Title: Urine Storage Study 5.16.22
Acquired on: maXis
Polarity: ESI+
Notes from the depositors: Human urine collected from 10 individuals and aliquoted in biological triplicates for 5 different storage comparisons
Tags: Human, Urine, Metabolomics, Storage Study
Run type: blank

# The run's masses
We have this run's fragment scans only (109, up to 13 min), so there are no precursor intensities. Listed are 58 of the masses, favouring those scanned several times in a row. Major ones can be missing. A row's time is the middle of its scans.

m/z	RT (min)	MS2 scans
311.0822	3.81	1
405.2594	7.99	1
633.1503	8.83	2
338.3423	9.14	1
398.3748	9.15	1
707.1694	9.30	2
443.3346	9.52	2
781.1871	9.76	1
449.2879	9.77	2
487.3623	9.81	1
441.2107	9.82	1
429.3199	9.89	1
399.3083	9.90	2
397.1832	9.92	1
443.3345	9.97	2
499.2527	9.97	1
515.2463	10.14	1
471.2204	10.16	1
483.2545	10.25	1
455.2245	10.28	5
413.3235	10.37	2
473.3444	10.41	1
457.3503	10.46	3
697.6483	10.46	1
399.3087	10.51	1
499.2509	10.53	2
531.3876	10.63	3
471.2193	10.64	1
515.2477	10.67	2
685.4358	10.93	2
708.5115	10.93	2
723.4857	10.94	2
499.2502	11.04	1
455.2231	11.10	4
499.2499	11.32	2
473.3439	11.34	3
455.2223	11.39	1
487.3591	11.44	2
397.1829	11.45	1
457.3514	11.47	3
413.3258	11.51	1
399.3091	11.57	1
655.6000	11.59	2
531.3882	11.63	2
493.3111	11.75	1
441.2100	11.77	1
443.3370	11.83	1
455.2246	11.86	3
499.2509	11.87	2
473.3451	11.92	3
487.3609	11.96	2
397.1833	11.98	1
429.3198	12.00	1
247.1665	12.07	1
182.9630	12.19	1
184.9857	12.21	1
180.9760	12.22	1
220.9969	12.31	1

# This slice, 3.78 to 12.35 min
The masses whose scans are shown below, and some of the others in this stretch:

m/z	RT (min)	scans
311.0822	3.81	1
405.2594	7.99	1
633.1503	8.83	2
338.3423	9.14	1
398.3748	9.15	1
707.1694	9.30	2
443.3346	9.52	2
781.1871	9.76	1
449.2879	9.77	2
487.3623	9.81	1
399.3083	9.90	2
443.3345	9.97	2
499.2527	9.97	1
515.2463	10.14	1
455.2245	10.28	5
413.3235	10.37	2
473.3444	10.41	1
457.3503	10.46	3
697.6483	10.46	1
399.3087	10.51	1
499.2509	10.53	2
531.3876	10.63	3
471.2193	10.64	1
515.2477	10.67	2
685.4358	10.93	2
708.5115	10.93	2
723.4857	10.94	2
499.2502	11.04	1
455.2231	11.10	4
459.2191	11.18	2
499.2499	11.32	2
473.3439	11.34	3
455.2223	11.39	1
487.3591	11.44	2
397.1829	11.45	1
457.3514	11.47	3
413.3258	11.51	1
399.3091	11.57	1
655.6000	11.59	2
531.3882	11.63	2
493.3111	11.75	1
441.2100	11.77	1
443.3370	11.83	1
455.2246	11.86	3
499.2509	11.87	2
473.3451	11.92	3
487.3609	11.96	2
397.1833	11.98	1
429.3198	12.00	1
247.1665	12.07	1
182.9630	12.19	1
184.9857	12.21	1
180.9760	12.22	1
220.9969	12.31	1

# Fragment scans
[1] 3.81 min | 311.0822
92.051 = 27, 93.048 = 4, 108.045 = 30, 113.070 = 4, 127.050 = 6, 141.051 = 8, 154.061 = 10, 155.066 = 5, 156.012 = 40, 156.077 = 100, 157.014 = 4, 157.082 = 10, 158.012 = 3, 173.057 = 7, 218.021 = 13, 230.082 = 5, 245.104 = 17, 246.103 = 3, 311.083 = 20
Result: [M+H]+ of C12H14N4O4S, probably Sulfadimethoxine, COc1cc(NS(=O)(=O)c2ccc(N)cc2)nc(OC)n1. Class: Benzene and substituted derivatives.
Assigned peaks: m/z 311.083 C12H15N4O4S+ precursor | m/z 245.104 C12H13N4O2+ loss of H2O2S | m/z 218.021 C6H8N3O4S+ (piece *S(=O)(=O)Nc1cc(OC)nc(OC)n1) | m/z 156.077 C6H10N3O2+ (piece *Nc1cc(OC)nc(OC)n1) | m/z 156.012 C6H6NO2S+ (piece *S(=O)(=O)c1ccc(N)cc1) | m/z 154.061 C6H8N3O2+ (piece *Nc1cc(OC)nc(OC)n1) | m/z 127.050 C5H7N2O2+ | m/z 108.045 C6H6NO+
Candidates for C12H14N4O4S [M+H]+, with the chance of each: Sulfadimethoxine, COc1cc(NS(=O)(=O)c2ccc(N)cc2)nc(OC)n1, p=0.79 | sulphamoprine, COc1cc(OC)nc(NS(=O)(=O)c2ccc(N)cc2)n1, p=0.09 | Sulfadoxine, COc1ncnc(NS(=O)(=O)c2ccc(N)cc2)c1OC, p=0.05 | none of these, p=0.07

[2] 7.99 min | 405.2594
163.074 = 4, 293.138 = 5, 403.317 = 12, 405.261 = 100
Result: Best ion formula, uncertain: C22H38NaO5+. A better scan would help confirm this.

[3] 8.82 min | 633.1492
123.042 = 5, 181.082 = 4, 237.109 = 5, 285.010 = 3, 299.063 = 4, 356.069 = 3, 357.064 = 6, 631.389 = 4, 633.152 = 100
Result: Reads as siloxane background ion. A better scan would help confirm this.

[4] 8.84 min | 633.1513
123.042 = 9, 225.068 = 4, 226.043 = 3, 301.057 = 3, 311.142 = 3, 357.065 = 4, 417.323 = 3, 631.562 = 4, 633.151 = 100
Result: Reads as siloxane background ion. A better scan would help confirm this.

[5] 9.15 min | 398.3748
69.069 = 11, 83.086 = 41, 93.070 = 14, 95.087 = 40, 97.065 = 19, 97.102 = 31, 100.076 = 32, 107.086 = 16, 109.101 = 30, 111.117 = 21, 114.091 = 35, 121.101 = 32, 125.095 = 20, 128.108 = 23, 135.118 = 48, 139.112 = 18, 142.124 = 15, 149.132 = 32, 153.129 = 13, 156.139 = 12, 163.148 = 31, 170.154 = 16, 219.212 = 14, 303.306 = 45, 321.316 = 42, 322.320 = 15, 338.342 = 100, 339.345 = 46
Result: Fragments with one fitting formula: 163.148 C12H19+, 156.139 C9H18NO+, 135.118 C10H15+, 128.108 C7H14NO+, 121.101 C9H13+, 111.117 C8H15+, 107.086 C8H11+, 97.102 C7H13+, 95.087 C7H11+, 93.070 C7H9+, 83.086 C6H11+, 69.069 C5H9+. No formula scored well. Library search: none.

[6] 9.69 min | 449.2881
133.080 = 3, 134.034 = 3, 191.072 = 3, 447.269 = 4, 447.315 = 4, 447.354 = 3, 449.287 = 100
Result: Ion formula C24H42NaO6+; adduct and structure open. This ion alone may not settle the call.

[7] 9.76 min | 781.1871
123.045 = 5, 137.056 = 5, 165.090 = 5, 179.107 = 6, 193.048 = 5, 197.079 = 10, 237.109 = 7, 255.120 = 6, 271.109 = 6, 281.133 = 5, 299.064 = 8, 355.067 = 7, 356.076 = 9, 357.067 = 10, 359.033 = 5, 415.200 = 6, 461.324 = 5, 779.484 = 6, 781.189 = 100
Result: Reads as siloxane background ion. A better scan would help confirm this.

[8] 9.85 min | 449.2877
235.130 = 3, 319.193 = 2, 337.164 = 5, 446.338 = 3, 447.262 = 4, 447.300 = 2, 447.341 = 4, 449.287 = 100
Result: Ion formula C24H42NaO6+; adduct and structure open. This ion alone may not settle the call.

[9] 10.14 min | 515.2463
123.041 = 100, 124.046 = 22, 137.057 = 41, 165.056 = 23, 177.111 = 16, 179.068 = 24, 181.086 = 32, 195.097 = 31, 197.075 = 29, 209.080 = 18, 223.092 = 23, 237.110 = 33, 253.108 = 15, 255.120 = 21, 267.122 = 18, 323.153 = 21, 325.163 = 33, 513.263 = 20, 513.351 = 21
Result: C23H40NaO11+; most likely C23H40O11 as [M+Na]+. No structure assigned.
Assigned peaks: m/z 253.108 C13H17O5+ | m/z 223.092 C10H16NaO4+ | m/z 181.086 C10H13O3+ | m/z 179.068 C8H12NaO3+ | m/z 177.111 C8H17O4+

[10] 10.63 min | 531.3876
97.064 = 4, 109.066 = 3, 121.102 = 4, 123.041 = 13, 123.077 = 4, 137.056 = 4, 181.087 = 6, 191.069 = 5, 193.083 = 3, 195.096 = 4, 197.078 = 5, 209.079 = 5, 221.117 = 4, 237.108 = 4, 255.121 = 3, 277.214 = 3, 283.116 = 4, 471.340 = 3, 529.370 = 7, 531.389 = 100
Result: Fragments with one fitting formula: 121.102 C9H13+, 109.066 C7H9O+. No formula scored well. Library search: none.

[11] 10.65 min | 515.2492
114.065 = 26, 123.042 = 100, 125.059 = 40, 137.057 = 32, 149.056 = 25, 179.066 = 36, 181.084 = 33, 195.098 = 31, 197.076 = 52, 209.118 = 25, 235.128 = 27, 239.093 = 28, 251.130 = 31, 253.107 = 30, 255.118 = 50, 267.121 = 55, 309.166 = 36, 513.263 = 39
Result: Best ion formula, uncertain: C21H35N6O9+. The call may need more than this one scan.
Assigned peaks: m/z 209.118 C12H17O3+ | m/z 181.084 C10H13O3+ | m/z 125.059 C7H9O2+ | m/z 114.065 C4H8N3O+

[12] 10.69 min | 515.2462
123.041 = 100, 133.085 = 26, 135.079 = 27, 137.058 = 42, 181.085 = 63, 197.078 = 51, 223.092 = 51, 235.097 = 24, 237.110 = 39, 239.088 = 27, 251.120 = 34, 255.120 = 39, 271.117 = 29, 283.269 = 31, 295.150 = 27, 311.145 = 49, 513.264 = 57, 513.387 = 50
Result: Best ion formula, uncertain: C21H35N6O9+. The call may need more than this one scan.
Assigned peaks: m/z 181.085 C10H13O3+ | m/z 133.085 C6H13O3+

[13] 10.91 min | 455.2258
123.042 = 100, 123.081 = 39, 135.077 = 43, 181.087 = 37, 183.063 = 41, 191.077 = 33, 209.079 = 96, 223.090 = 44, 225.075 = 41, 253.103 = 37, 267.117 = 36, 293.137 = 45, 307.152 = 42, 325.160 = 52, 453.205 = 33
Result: Best ion formula, uncertain: C23H31N6O2S+. A better scan would help confirm this.
Assigned peaks: m/z 253.103 C17H17S+ | m/z 225.075 C12H9N4O+ | m/z 223.090 C11H15N2OS+ | m/z 123.081 C8H11O+

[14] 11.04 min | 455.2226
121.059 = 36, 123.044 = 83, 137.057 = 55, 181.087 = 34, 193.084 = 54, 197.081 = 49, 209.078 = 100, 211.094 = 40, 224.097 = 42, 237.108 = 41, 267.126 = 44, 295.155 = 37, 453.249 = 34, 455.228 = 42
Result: Best ion formula, uncertain: C23H31N6O2S+. A better scan would help confirm this.
Assigned peaks: m/z 267.126 C12H19N4OS+ | m/z 211.094 C7H11N6O2+

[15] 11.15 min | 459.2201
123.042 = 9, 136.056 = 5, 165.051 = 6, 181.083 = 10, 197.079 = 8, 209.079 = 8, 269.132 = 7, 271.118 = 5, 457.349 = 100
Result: Reads as magnesium adduct ion (MgC16H38N3O8Cl+). A better scan would help confirm this.

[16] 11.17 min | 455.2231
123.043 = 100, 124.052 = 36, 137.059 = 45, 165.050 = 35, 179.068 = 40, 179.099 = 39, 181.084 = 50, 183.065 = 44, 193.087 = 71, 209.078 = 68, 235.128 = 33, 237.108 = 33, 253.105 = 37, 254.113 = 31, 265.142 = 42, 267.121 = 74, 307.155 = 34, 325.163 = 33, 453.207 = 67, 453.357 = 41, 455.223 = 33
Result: Best ion formula, uncertain: C23H31N6O2S+. A better scan would help confirm this.
Assigned peaks: m/z 455.223 C23H31N6O2S+ precursor | m/z 253.105 C17H17S+ | m/z 235.128 C10H15N6O+ | m/z 179.068 C6H7N6O+

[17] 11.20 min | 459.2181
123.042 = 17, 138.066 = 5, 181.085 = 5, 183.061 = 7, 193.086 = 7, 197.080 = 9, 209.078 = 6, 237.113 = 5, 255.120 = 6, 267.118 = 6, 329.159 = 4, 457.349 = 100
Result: Reads as magnesium adduct ion (MgC16H38N3O8Cl+). A better scan would help confirm this.

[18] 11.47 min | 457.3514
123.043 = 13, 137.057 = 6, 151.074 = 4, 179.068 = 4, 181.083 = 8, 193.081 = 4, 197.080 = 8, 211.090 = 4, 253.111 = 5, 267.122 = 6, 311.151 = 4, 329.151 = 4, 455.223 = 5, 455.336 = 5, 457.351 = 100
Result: Best ion formula, uncertain: C26H49O6+. A better scan would help confirm this.

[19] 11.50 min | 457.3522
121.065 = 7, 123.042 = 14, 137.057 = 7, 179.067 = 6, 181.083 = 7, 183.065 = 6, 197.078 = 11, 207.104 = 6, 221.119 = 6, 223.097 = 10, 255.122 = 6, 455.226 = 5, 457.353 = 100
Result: Best ion formula, uncertain: C26H49O6+. A better scan would help confirm this.

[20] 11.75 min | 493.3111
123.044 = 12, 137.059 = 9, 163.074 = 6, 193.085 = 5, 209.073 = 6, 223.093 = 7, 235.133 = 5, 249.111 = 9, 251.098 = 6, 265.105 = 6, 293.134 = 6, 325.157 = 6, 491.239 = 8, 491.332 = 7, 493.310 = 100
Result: Best ion formula, uncertain: C26H46NaO7+. A better scan would help confirm this.
Assigned peaks: m/z 493.310 C26H46NaO7+ precursor | m/z 293.134 C14H22NaO5+ | m/z 235.133 C14H19O3+ | m/z 223.093 C10H16NaO4+ | m/z 193.085 C11H13O3+

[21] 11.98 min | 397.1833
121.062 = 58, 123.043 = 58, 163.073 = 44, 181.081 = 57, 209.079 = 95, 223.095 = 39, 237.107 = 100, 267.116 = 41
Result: C18H30NaO8+; most likely C18H30O8 as [M+Na]+. No structure assigned. A better scan would help confirm this.
Assigned peaks: m/z 163.073 C8H12NaO2+ | m/z 121.062 C6H10NaO+

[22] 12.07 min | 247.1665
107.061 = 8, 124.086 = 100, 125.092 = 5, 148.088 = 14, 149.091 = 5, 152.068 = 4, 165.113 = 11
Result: Best ion formula, uncertain: C12H19N6+.
Assigned peaks: m/z 165.113 C8H13N4+ loss of C4H6N2 | m/z 148.088 C8H10N3+ loss of C4H9N3 | m/z 124.086 C6H10N3+ | m/z 107.061 C6H7N2+

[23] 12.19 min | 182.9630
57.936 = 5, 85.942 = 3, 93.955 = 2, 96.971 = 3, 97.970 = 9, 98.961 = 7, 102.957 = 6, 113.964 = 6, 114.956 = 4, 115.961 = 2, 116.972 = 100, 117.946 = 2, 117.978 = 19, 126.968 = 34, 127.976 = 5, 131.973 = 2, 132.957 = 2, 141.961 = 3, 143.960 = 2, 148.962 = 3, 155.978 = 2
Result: Reads as inorganic or metal-containing ion.

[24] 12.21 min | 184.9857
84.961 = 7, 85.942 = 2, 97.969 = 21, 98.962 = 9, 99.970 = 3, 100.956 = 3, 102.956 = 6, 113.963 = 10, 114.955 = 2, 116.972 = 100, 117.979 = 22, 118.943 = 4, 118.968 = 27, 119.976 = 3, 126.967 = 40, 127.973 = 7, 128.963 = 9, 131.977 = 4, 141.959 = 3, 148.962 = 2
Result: Reads as inorganic or metal-containing ion.

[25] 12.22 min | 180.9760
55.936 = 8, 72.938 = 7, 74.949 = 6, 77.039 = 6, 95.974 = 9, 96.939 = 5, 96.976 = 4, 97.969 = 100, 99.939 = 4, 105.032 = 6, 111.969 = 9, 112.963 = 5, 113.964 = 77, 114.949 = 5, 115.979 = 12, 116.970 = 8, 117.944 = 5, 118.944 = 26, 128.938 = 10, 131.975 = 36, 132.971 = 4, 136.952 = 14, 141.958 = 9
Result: Reads as inorganic or metal-containing ion.

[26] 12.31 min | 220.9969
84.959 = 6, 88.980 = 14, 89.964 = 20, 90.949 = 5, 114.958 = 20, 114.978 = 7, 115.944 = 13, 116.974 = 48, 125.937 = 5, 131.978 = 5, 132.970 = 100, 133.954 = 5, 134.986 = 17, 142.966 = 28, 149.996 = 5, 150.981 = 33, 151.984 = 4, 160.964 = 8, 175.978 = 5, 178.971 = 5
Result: Reads as inorganic or metal-containing ion.

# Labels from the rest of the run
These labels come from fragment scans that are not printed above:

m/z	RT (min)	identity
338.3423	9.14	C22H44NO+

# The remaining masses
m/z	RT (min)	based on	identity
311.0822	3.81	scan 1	likely Sulfadimethoxine, C12H14N4O4S [M+H]+, often an added standard
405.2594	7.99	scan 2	tentatively C22H38NaO5+
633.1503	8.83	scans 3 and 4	probably a siloxane background ion
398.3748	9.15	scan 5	unknown
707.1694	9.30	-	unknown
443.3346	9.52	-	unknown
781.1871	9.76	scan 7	probably a siloxane background ion
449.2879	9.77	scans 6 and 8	probably C24H42NaO6+
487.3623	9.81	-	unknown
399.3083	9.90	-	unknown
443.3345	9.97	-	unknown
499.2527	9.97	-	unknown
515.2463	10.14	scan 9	probably C23H40O11 [M+Na]+
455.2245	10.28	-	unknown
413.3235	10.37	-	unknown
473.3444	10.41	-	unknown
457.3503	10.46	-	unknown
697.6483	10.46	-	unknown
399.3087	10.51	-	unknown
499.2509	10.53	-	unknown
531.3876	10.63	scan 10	unknown
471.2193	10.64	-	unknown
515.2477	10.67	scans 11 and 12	tentatively C21H35N6O9+
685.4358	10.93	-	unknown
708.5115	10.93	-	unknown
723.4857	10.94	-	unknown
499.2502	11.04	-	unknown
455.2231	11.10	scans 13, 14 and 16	tentatively C23H31N6O2S+
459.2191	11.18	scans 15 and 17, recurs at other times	probably a magnesium adduct ion (perhaps background, or a peak's tail)
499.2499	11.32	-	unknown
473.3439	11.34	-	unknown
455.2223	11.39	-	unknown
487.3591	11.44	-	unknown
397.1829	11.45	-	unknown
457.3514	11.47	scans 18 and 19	tentatively C26H49O6+
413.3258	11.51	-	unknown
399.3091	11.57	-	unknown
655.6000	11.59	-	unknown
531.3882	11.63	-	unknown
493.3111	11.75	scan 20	tentatively C26H46NaO7+
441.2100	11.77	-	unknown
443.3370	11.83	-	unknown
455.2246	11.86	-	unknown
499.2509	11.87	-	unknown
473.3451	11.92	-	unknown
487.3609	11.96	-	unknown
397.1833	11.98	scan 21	probably C18H30O8 [M+Na]+
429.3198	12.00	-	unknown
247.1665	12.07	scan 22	tentatively C12H19N6+
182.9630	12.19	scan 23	probably an inorganic or metal-containing ion
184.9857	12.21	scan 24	probably an inorganic or metal-containing ion
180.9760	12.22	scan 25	probably an inorganic or metal-containing ion
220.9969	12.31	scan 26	probably an inorganic or metal-containing ion